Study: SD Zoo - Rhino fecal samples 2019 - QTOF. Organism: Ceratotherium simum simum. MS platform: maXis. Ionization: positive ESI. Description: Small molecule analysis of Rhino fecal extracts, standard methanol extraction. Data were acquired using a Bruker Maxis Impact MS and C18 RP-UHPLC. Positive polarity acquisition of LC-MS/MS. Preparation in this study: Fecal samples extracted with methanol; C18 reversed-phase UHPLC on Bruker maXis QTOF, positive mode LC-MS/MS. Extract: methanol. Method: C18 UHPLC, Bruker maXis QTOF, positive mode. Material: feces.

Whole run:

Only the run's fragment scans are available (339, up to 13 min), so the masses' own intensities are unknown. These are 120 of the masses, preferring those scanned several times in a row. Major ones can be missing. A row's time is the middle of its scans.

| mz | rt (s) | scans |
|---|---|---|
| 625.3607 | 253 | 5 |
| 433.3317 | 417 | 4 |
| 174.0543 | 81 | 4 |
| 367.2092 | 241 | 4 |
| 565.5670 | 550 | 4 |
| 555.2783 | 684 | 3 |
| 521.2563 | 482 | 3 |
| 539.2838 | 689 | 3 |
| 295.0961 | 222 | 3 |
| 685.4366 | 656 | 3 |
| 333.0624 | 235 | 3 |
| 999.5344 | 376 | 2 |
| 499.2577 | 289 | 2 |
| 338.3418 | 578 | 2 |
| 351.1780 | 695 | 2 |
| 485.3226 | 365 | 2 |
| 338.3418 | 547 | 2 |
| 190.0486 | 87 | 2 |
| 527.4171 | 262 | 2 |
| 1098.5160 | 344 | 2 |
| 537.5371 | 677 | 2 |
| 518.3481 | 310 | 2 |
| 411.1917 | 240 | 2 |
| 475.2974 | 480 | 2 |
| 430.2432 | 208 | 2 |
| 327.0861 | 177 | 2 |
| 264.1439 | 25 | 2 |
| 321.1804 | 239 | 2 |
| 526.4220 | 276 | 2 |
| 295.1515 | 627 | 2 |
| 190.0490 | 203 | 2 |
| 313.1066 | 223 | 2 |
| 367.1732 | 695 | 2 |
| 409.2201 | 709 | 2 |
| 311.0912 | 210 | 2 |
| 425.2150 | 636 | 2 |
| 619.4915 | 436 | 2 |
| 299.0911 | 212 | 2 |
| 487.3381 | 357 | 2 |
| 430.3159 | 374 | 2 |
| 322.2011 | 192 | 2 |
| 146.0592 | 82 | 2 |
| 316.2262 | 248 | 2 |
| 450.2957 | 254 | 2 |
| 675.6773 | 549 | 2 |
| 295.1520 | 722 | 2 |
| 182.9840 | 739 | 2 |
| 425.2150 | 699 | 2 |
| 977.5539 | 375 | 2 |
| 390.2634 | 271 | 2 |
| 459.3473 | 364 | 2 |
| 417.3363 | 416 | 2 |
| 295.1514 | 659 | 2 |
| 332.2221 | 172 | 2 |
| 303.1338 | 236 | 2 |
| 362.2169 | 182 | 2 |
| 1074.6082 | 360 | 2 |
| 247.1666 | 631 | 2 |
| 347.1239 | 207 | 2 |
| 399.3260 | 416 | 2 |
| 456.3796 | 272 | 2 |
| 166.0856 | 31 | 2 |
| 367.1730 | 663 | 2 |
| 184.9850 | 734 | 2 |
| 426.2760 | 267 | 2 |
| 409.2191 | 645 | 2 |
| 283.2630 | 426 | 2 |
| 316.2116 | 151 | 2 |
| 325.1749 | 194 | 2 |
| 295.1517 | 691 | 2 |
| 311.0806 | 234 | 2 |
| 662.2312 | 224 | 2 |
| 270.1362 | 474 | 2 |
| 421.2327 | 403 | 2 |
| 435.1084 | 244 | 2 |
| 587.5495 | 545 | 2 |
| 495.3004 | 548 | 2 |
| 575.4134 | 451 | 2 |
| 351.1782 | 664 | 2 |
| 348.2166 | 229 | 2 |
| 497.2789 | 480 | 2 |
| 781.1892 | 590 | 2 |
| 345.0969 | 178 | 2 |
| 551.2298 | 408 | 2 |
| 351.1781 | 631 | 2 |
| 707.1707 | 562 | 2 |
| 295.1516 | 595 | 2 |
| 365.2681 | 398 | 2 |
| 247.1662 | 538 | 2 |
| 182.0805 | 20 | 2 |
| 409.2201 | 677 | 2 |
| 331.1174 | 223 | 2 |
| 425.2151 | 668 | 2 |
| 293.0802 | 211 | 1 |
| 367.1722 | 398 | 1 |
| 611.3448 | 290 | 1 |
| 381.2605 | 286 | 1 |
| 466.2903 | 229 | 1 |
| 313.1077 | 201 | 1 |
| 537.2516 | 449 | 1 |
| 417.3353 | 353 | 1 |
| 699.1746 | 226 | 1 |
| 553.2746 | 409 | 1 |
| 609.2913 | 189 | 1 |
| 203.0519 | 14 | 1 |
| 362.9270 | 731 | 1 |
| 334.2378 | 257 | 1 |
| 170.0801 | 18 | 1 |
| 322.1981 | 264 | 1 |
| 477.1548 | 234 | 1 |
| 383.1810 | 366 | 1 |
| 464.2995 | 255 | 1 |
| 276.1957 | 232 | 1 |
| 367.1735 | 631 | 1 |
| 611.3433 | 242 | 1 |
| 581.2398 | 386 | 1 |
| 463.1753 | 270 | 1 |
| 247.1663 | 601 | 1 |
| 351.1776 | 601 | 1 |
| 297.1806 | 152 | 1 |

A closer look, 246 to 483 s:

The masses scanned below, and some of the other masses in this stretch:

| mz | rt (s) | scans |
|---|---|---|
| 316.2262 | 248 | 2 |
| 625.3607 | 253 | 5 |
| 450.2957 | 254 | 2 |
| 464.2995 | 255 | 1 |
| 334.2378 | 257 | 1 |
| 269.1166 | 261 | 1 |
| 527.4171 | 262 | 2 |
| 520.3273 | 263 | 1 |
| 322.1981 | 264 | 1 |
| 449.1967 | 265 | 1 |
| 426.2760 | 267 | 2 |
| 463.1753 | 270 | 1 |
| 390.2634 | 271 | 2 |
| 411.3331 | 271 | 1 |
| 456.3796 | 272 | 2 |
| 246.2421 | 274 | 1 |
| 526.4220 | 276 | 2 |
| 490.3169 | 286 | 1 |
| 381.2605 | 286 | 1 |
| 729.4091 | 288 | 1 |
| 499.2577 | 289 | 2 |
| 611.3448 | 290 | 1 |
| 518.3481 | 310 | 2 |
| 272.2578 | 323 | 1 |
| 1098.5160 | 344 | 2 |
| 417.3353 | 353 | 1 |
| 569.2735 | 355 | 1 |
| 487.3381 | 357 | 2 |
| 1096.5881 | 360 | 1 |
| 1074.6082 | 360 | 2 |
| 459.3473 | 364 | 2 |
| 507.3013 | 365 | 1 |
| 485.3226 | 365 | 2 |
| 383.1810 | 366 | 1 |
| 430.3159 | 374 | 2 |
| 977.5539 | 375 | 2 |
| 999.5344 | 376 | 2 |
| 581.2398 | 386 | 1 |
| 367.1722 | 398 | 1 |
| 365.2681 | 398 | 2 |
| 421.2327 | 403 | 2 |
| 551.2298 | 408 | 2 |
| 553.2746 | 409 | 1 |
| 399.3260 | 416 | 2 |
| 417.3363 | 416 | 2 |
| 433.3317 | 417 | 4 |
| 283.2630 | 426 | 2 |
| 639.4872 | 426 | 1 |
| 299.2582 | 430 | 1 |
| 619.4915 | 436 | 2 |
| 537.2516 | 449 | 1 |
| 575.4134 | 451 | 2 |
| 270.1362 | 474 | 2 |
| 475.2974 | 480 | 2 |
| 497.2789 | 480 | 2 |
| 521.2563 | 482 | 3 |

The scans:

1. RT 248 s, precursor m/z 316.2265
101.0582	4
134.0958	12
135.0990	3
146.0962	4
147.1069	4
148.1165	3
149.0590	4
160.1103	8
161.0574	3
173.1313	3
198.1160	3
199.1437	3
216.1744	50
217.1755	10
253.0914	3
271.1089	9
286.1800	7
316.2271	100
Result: The ion is C20H30NO2+. Estimated probability 0.99.
Peak assignments: 316.2271 = precursor; 286.1800 = C18H24NO2+ loss of C2H6; 216.1744 = C15H22N+; 173.1313 = C13H17+; 161.0574 = C10H9O2+; 160.1103 = C11H14N+; 149.0590 = C9H9O2+; 146.0962 = C10H12N+; 134.0958 = C9H12N+; 101.0582 = C5H9O2+

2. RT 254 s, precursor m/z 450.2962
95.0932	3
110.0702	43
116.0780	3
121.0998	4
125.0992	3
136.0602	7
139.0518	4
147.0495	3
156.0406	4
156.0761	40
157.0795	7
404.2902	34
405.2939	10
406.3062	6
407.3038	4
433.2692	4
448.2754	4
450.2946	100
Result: Ion C24H40N3O5+, likely [M+H]+ of C24H39N3O5; structure open. Estimated probability 0.83. Likely class: Carboxylic acids and derivatives.
Peak assignments: 450.2946 = precursor; 433.2692 = C24H37N2O5+ loss of NH3; 406.3062 = C23H40N3O3+ loss of CO2; 404.2902 = C23H38N3O3+ loss of CH2O2; 156.0761 = C6H10N3O2+; 136.0602 = C4H10NO4+; 121.0998 = C9H13+; 110.0702 = C5H8N3+

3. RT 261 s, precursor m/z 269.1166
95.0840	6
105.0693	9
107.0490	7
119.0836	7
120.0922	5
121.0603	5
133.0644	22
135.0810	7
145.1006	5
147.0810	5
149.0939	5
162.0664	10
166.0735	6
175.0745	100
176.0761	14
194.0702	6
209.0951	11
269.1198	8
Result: The ion is C17H17O3+. Estimated probability 1.00.
Peak assignments: 209.0951 = C15H13O+ loss of C2H4O2; 175.0745 = C11H11O2+ loss of C6H6O; 149.0939 = C10H13O+; 145.1006 = C11H13+; 133.0644 = C9H9O+; 119.0836 = C9H11+; 107.0490 = C7H7O+; 105.0693 = C8H9+; 95.0840 = C7H11+

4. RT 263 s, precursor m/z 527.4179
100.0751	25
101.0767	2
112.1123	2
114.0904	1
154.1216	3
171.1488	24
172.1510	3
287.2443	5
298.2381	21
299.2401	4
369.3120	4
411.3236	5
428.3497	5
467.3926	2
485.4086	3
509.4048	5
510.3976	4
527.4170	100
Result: Ion C28H55N4O5+, likely [M+H]+ of C28H54N4O5; structure open. Estimated probability 0.96. Likely class: Fatty Acyls.
Peak assignments: 527.4170 = precursor; 509.4048 = C28H53N4O4+ loss of H2O; 467.3926 = C26H51N4O3+ loss of C2H4O2; 369.3120 = C26H41O+; 298.2381 = C17H32NO3+; 171.1488 = C9H19N2O+; 154.1216 = C9H16NO+; 114.0904 = C6H12NO+; 112.1123 = C7H14N+; 100.0751 = C5H10NO+

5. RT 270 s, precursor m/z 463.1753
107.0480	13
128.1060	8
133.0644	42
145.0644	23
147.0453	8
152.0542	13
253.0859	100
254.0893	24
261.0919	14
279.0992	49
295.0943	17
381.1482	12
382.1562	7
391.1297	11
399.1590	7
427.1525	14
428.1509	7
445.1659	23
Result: The ion is C27H27O7+. Estimated probability 0.95.
Peak assignments: 427.1525 = C27H23O5+ loss of 2 H2O; 399.1590 = C26H23O4+ loss of CH2O2 + H2O; 391.1297 = C27H19O3+; 381.1482 = C26H21O3+; 295.0943 = C18H15O4+; 279.0992 = C18H15O3+; 253.0859 = C16H13O3+; 145.0644 = C10H9O+; 133.0644 = C9H9O+; 107.0480 = C7H7O+

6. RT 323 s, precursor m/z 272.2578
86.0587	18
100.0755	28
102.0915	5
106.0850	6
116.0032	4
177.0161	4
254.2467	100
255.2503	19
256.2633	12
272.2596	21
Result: Ion C16H34NO2+, likely [M+H]+ of C16H33NO2; structure open. Estimated probability 0.80.
Chance of each structure for C16H33NO2 [M+H]+: CCCCCCCCCCCCN1CCOC(O)C1 (in silico), p=11%; none of these, p=89%
Peak assignments: 272.2596 = precursor; 254.2467 = C16H32NO+ loss of H2O; 106.0850 = C4H12NO2+; 102.0915 = C5H12NO+; 100.0755 = C5H10NO+; 86.0587 = C4H8NO+

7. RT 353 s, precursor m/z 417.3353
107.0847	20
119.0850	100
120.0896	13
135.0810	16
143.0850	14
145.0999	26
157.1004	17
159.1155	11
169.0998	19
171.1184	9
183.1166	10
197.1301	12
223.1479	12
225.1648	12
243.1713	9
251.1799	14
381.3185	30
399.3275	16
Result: The ion is C27H45O3+. Estimated probability 1.00.
Peak assignments: 243.1713 = C17H23O+; 223.1479 = C17H19+; 197.1301 = C15H17+; 183.1166 = C14H15+; 169.0998 = C13H13+; 159.1155 = C12H15+; 157.1004 = C12H13+; 145.0999 = C11H13+; 143.0850 = C11H11+; 119.0850 = C9H11+; 107.0847 = C8H11+

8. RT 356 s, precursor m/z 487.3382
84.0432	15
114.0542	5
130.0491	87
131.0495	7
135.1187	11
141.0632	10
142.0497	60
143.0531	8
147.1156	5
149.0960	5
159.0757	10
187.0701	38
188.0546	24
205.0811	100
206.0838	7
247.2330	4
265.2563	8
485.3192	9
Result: Ion C25H47N2O7+, likely [M+H]+ of C25H46N2O7; structure open. Estimated probability 0.82. Likely class: Carboxylic acids and derivatives.
Chance of each structure for C25H46N2O7 [M+H]+: CCCCCCC(O)CCCCCCCCCCC(=O)NC(CCC(=O)NCC(=O)O)C(=O)O (in silico), p=17%; none of these, p=83%
Peak assignments: 205.0811 = C7H13N2O5+; 188.0546 = C7H10NO5+; 187.0701 = C7H11N2O4+; 159.0757 = C6H11N2O3+; 149.0960 = C10H13O+; 147.1156 = C11H15+; 142.0497 = C6H8NO3+; 131.0495 = C9H7O+; 130.0491 = C5H8NO3+; 114.0542 = C5H8NO2+; 84.0432 = C4H6NO+

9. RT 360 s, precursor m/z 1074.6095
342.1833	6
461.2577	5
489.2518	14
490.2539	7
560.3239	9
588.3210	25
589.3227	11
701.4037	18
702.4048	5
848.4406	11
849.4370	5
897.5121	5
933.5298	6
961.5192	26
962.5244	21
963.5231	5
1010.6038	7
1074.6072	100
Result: Ion C56H84N9O10S+, likely [M+H]+ of C56H83N9O10S; structure open. Estimated probability 0.95. Likely class: Carboxylic acids and derivatives.
Chance of each structure for C56H83N9O10S [M+H]+: CCC(C)C1N=C(O)C(CC(C)C)N=C(O)C(CC[S+](C)[O-])N=C(O)C(C(C)CC)N=C(O)C(C(C)C)N=C(O)C(Cc2ccccc2)N=C(O)C(Cc2ccccc2)N=C(O)C2CCCN2C(=O)C2CCCN2C1=O, p=49%; Cyclolinopeptide C, CCC(C)C1NC(=O)C(CC[S+](C)[O-])NC(=O)C(C(C)CC)NC(=O)C(C(C)C)NC(=O)C(Cc2ccccc2)NC(=O)C(Cc2ccccc2)NC(=O)C2CCCN2C(=O)C2CCCN2C(=O)C(C(C)CC)NC1=O, p=18%; none of these, p=33%

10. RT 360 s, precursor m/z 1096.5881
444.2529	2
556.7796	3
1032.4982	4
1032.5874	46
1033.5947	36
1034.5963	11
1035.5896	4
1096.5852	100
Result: Appears at about the same time as scan 9, and together they fit one molecule, C56H83N9O10S, as [M+H]+ there and [M+Na]+ here. Tentatively CCC(C)C1N=C(O)C(CC(C)C)N=C(O)C(CC[S+](C)[O-])N=C(O)C(C(C)CC)N=C(O)C(C(C)C)N=C(O)C(Cc2ccccc2)N=C(O)C(Cc2ccccc2)N=C(O)C2CCCN2C(=O)C2CCCN2C1=O or a related isomer (C56H83N9O10S, [M+Na]+). Estimated probability 0.51. Likely class: Carboxylic acids and derivatives.
Chance of each structure for C56H83N9O10S [M+Na]+: CCC(C)C1N=C(O)C(CC(C)C)N=C(O)C(CC[S+](C)[O-])N=C(O)C(C(C)CC)N=C(O)C(C(C)C)N=C(O)C(Cc2ccccc2)N=C(O)C(Cc2ccccc2)N=C(O)C2CCCN2C(=O)C2CCCN2C1=O, p=26%; Cyclolinopeptide C, CCC(C)C1NC(=O)C(CC[S+](C)[O-])NC(=O)C(C(C)CC)NC(=O)C(C(C)C)NC(=O)C(Cc2ccccc2)NC(=O)C(Cc2ccccc2)NC(=O)C2CCCN2C(=O)C2CCCN2C(=O)C(C(C)CC)NC1=O, p=14%; none of these, p=60%

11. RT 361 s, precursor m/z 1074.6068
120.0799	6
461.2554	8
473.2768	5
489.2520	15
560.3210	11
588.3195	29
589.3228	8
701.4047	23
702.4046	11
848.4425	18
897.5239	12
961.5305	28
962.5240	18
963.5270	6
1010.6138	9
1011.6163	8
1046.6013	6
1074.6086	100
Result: Appears at about the same time as scan 10, and together they fit one molecule, C56H83N9O10S, as [M+Na]+ there and [M+H]+ here. That would make the ion C56H84N9O10S+.
Chance of each structure for C56H83N9O10S [M+H]+: CCC(C)C1N=C(O)C(CC(C)C)N=C(O)C(CC[S+](C)[O-])N=C(O)C(C(C)CC)N=C(O)C(C(C)C)N=C(O)C(Cc2ccccc2)N=C(O)C(Cc2ccccc2)N=C(O)C2CCCN2C(=O)C2CCCN2C1=O, p=36%; Cyclolinopeptide C, CCC(C)C1NC(=O)C(CC[S+](C)[O-])NC(=O)C(C(C)CC)NC(=O)C(C(C)C)NC(=O)C(Cc2ccccc2)NC(=O)C(Cc2ccccc2)NC(=O)C2CCCN2C(=O)C2CCCN2C(=O)C(C(C)CC)NC1=O, p=7%; none of these, p=57%
Peak assignments: 1074.6086 = precursor; 1046.6013 = C55H84N9O9S+ loss of CO; 1011.6163 = C56H83N8O9+ loss of HNOS; 120.0799 = C8H10N+

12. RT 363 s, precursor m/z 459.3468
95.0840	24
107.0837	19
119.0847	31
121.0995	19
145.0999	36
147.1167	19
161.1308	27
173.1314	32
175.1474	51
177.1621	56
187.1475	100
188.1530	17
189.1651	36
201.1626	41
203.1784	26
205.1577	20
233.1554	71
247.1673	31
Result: Ion C29H47O4+, likely [M+H]+ of C29H46O4; structure open. Estimated probability 0.97. Likely class: Prenol lipids.
Peak assignments: 247.1673 = C16H23O2+; 205.1577 = C14H21O+; 203.1784 = C15H23+; 201.1626 = C15H21+; 187.1475 = C14H19+; 177.1621 = C13H21+; 175.1474 = C13H19+; 173.1314 = C13H17+; 161.1308 = C12H17+; 147.1167 = C11H15+; 145.0999 = C11H13+; 121.0995 = C9H13+; 119.0847 = C9H11+; 107.0837 = C8H11+; 95.0840 = C7H11+

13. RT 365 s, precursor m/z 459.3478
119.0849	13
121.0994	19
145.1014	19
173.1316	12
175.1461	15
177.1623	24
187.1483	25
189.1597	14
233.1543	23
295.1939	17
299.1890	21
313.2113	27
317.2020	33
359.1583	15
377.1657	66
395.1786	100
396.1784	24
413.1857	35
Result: Ion C29H47O4+, likely [M+H]+ of C29H46O4; structure open. Much of the strong signal is not assigned to this ion.

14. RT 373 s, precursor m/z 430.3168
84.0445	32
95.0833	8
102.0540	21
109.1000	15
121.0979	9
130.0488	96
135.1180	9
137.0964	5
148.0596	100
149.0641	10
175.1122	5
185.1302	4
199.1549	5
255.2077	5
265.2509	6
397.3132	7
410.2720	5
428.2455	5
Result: Tentatively 2-(12-hydroxyoctadecanoylamino)pentanedioic acid, CCCCCCC(O)CCCCCCCCCCC(=O)NC(CCC(=O)O)C(=O)O or a related isomer (C23H43NO6, [M+H]+). Estimated probability 0.53. Likely class: Carboxylic acids and derivatives.
Chance of each structure for C23H43NO6 [M+H]+: 2-(12-hydroxyoctadecanoylamino)pentanedioic acid, CCCCCCC(O)CCCCCCCCCCC(=O)NC(CCC(=O)O)C(=O)O, p=33%; 3-hydroxyoctadecanoyl glutamic acid, CCCCCCCCCCCCCCCC(O)CC(=O)NC(CCC(=O)O)C(=O)O (in silico), p=6%; none of these, p=61%
Peak assignments: 265.2509 = C18H33O+; 185.1302 = C14H17+; 148.0596 = C5H10NO4+; 137.0964 = C9H13O+; 130.0488 = C5H8NO3+; 109.1000 = C8H13+; 102.0540 = C4H8NO2+; 84.0445 = C4H6NO+

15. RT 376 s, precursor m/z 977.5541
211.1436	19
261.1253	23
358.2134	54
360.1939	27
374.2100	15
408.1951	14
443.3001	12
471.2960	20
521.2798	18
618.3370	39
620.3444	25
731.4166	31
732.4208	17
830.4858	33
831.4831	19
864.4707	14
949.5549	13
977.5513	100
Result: Tentatively Cyclolinopeptide E, CCC(C)C1NC(=O)C(Cc2ccccc2)NC(=O)C(C(C)CC)NC(=O)C2CCCN2C(=O)C(Cc2ccccc2)NC(=O)C(C(C)C)NC(=O)C(C(C)CC)NC(=O)C(CC[S+](C)[O-])NC1=O or a related isomer (C51H76N8O9S, [M+H]+). Estimated probability 0.52. Likely class: Carboxylic acids and derivatives.
Peak assignments: 977.5513 = precursor; 949.5549 = C50H77N8O8S+ loss of CO

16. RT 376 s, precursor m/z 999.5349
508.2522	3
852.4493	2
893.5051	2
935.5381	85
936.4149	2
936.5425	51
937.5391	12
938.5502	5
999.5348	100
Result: Elutes with scan 15, and together they fit one molecule, C51H76N8O9S, as [M+H]+ there and [M+Na]+ here. So this ion is probably C51H76N8NaO9S+.
Chance of each structure for C51H76N8O9S [M+Na]+: CCC(C)C1N=C(O)C(Cc2ccccc2)N=C(O)C(CC(C)C)N=C(O)C2CCCN2C(=O)C(Cc2ccccc2)N=C(O)C(C(C)C)N=C(O)C(CC(C)C)N=C(O)C(CC[S+](C)[O-])N=C1O, p=43%; Cyclolinopeptide E, CCC(C)C1NC(=O)C(Cc2ccccc2)NC(=O)C(C(C)CC)NC(=O)C2CCCN2C(=O)C(Cc2ccccc2)NC(=O)C(C(C)C)NC(=O)C(C(C)CC)NC(=O)C(CC[S+](C)[O-])NC1=O, p=10%; none of these, p=47%

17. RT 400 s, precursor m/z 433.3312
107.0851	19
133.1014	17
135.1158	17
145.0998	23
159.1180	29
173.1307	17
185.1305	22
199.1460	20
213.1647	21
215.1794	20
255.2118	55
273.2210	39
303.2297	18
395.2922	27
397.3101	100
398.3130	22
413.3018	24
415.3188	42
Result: The ion is C27H45O4+. Estimated probability 1.00. Likely class: Steroids and steroid derivatives.
Peak assignments: 415.3188 = C27H43O3+ loss of H2O; 397.3101 = C27H41O2+ loss of 2 H2O; 303.2297 = C20H31O2+; 273.2210 = C19H29O+; 215.1794 = C16H23+; 199.1460 = C15H19+; 185.1305 = C14H17+; 173.1307 = C13H17+; 145.0998 = C11H13+; 135.1158 = C10H15+; 133.1014 = C10H13+; 107.0851 = C8H11+

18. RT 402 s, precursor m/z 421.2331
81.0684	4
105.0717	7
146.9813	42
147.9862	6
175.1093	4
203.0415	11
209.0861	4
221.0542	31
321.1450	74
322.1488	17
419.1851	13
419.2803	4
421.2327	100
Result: Ion C18H39NaO7P+, likely [M+Na]+ of C18H39O7P; structure open.

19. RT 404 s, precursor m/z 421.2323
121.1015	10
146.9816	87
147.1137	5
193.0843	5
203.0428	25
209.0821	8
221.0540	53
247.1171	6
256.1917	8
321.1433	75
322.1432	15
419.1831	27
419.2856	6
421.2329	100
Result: Ion C18H39NaO7P+, likely [M+Na]+ of C18H39O7P; structure open. Estimated probability 0.97. Likely class: Organic phosphoric acids and derivatives.
Chance of each structure for C18H39O7P [M+Na]+: Tri(butoxyethyl)phosphate, CCCCOCCOP(=O)(OCCOCCCC)OCCOCCCC, p=17%; none of these, p=83%
Peak assignments: 421.2329 = precursor; 321.1433 = C12H27NaO6P+; 221.0540 = C6H15NaO5P+; 203.0428 = C6H13NaO4P+; 193.0843 = C11H13O3+; 146.9816 = C2H5NaO4P+; 121.1015 = C9H13+

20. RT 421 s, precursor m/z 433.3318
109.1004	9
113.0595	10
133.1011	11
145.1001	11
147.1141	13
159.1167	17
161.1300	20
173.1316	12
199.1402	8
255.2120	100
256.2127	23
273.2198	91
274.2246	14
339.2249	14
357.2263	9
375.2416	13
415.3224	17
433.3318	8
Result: The ion is C27H45O4+. A better scan would help confirm this.

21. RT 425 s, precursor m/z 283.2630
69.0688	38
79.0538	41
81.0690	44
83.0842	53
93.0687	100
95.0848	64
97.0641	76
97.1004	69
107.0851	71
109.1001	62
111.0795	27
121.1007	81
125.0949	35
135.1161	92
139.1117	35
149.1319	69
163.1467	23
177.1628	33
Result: The ion is C18H35O2+. Estimated probability 1.00.
Peak assignments: 149.1319 = C11H17+; 139.1117 = C9H15O+; 135.1161 = C10H15+; 125.0949 = C8H13O+; 121.1007 = C9H13+; 111.0795 = C7H11O+; 109.1001 = C8H13+; 107.0851 = C8H11+; 97.1004 = C7H13+; 97.0641 = C6H9O+; 95.0848 = C7H11+; 93.0687 = C7H9+; 83.0842 = C6H11+; 81.0690 = C6H9+; 79.0538 = C6H7+; 69.0688 = C5H9+

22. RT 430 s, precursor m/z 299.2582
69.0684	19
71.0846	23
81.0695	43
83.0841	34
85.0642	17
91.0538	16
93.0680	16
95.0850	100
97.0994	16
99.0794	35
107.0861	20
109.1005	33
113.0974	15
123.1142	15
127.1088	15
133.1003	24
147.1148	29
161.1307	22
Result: Level 3: related to FA 18:2;O, with +H2 (+2.0157 Da). 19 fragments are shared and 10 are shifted. That gives C18H34O3 ([M+H]+). The formula is firmer than the structure.
Peak assignments: 161.1307 = C12H17+; 147.1148 = C11H15+; 133.1003 = C10H13+; 109.1005 = C8H13+; 107.0861 = C8H11+; 99.0794 = C6H11O+; 97.0994 = C7H13+; 95.0850 = C7H11+; 91.0538 = C7H7+; 85.0642 = C5H9O+; 83.0841 = C6H11+; 81.0695 = C6H9+; 71.0846 = C5H11+; 69.0684 = C5H9+

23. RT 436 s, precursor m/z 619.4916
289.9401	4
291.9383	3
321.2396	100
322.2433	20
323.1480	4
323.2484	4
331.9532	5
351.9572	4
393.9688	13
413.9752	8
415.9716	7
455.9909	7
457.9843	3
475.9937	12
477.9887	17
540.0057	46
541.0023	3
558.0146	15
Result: The ion is C36H68NaO6+. Much of the strong signal is not assigned to this ion.

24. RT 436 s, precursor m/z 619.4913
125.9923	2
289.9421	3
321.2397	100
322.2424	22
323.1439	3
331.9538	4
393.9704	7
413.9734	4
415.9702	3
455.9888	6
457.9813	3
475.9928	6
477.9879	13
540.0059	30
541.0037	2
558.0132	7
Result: The ion is C36H68NaO6+. Estimated probability 0.90.

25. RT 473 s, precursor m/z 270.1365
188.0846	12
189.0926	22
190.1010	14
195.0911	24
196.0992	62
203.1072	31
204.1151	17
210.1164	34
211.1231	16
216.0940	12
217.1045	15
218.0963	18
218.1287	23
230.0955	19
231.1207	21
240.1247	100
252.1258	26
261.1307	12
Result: Neutral losses: CH2O to 240.1247. Formula candidates: C13H21ClN3O+, score 0.57. The first would be C13H20ClN3O as [M+H]+. If C13H21ClN3O+: fragment formulas: 252.1258 C13H19ClN3+, 240.1247 C12H19ClN3+, 204.1151 C10H19ClNO+, 195.0911 C12H16Cl+.

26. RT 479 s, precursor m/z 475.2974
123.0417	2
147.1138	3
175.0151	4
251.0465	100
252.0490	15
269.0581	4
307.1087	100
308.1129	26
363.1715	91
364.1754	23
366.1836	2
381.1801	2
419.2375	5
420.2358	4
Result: Ion C28H44O4P+, likely [M+H]+ of C28H43O4P; structure open. Estimated probability 0.90.
Peak assignments: 363.1715 = C20H28O4P+; 307.1087 = C16H20O4P+

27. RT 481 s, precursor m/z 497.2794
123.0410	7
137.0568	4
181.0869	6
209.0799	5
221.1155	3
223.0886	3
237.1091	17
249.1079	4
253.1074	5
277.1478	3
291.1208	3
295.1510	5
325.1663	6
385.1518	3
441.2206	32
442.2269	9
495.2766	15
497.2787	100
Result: Appears at about the same time as scan 26, and the two masses fit one molecule, C28H43O4P, as [M+H]+ there and [M+Na]+ here. From this scan alone: Ion formula probably C24H41N4O5S+. A better scan would help confirm this. Estimated probability 0.70.
Peak assignments: 385.1518 = C16H25N4O5S+; 325.1663 = C15H25N4O2S+; 295.1510 = C16H23O5+; 291.1208 = C16H19O5+; 223.0886 = C11H15N2OS+; 221.1155 = C13H17O3+

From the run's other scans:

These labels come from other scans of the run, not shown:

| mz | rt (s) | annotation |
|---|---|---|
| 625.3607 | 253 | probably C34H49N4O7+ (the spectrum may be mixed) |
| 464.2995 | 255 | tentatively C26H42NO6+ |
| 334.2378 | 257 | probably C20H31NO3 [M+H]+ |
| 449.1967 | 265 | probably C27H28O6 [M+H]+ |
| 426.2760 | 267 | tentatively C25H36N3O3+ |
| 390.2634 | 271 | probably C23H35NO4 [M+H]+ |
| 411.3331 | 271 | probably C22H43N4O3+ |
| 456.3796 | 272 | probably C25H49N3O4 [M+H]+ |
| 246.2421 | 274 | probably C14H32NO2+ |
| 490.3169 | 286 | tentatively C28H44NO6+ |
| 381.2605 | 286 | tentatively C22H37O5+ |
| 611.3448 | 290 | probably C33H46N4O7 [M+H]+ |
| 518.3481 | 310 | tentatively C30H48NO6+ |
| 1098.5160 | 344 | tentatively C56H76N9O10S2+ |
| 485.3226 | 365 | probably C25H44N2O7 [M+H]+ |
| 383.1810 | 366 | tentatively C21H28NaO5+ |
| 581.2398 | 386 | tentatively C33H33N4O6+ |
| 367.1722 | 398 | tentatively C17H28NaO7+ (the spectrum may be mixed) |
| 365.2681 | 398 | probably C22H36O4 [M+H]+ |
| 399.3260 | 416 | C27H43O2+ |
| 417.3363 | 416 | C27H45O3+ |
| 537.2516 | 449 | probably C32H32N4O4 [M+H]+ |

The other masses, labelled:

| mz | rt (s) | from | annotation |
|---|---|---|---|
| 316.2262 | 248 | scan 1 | C20H30NO2+ |
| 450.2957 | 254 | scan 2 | probably C24H39N3O5 [M+H]+ |
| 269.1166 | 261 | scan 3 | C17H17O3+ |
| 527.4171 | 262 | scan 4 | probably C28H54N4O5 [M+H]+ |
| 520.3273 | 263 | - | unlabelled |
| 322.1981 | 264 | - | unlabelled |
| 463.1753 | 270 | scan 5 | C27H27O7+ |
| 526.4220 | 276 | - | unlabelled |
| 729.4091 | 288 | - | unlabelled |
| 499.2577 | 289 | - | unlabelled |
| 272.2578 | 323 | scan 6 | probably C16H33NO2 [M+H]+ |
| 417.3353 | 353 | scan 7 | C27H45O3+ |
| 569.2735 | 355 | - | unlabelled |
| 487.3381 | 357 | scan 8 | probably C25H46N2O7 [M+H]+ |
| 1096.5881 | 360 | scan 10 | tentatively CCC(C)C1N=C(O)C(CC(C)C)N=C(O)C(CC[S+](C)[O-])N=C(O)C(C(C)CC)N=C(O)C(C(C)C)N=C(O)C(Cc2ccccc2)N=C(O)C(Cc2ccccc2)N=C(O)C2CCCN2C(=O)C2CCCN2C1=O or an isomer, C56H83N9O10S [M+Na]+ |
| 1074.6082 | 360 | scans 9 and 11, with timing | probably [M+H]+ of the molecule that gives 1096.5881 (C56H83N9O10S) |
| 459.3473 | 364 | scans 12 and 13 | probably C29H46O4 [M+H]+ |
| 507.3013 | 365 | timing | probably [M+Na]+ of the molecule that gives 485.3226 (C25H44N2O7) |
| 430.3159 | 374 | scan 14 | tentatively 2-(12-hydroxyoctadecanoylamino)pentanedioic acid or an isomer, C23H43NO6 [M+H]+ |
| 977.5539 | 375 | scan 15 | tentatively Cyclolinopeptide E or an isomer, C51H76N8O9S [M+H]+ |
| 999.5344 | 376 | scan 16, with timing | probably [M+Na]+ of the molecule that gives 977.5539 (tentatively Cyclolinopeptide E or an isomer) |
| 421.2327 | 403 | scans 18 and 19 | probably C18H39O7P [M+Na]+ |
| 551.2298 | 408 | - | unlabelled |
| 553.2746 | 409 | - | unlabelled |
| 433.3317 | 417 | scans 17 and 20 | C27H45O4+ |
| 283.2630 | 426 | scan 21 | C18H35O2+ |
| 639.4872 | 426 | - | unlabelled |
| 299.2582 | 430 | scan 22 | probably C18H34O3 [M+H]+ |
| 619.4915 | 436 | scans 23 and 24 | probably C36H68NaO6+ (the spectrum may be mixed) |
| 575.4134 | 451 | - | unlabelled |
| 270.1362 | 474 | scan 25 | unlabelled |
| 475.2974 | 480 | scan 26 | probably C28H43O4P [M+H]+ |
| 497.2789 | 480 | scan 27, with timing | tentatively C24H41N4O5S+, though it may just be [M+Na]+ of the molecule that gives 475.2974 (C28H43O4P) |
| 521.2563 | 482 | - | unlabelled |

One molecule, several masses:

- At 360 s, 2 masses probably come from one molecule, tentatively CCC(C)C1N=C(O)C(CC(C)C)N=C(O)C(CC[S+](C)[O-])N=C(O)C(C(C)CC)N=C(O)C(C(C)C)N=C(O)C(Cc2ccccc2)N=C(O)C(Cc2ccccc2)N=C(O)C2CCCN2C(=O)C2CCCN2C1=O or an isomer (C56H83N9O10S): 1096.5881 [M+Na]+ and 1074.6082 [M+H]+.
- At 365 s, 2 masses probably come from one molecule, C25H44N2O7: 485.3226 [M+H]+ and 507.3013 [M+Na]+.
- At 375 s, 2 masses probably come from one molecule, tentatively Cyclolinopeptide E or an isomer (C51H76N8O9S): 977.5539 [M+H]+ and 999.5344 [M+Na]+.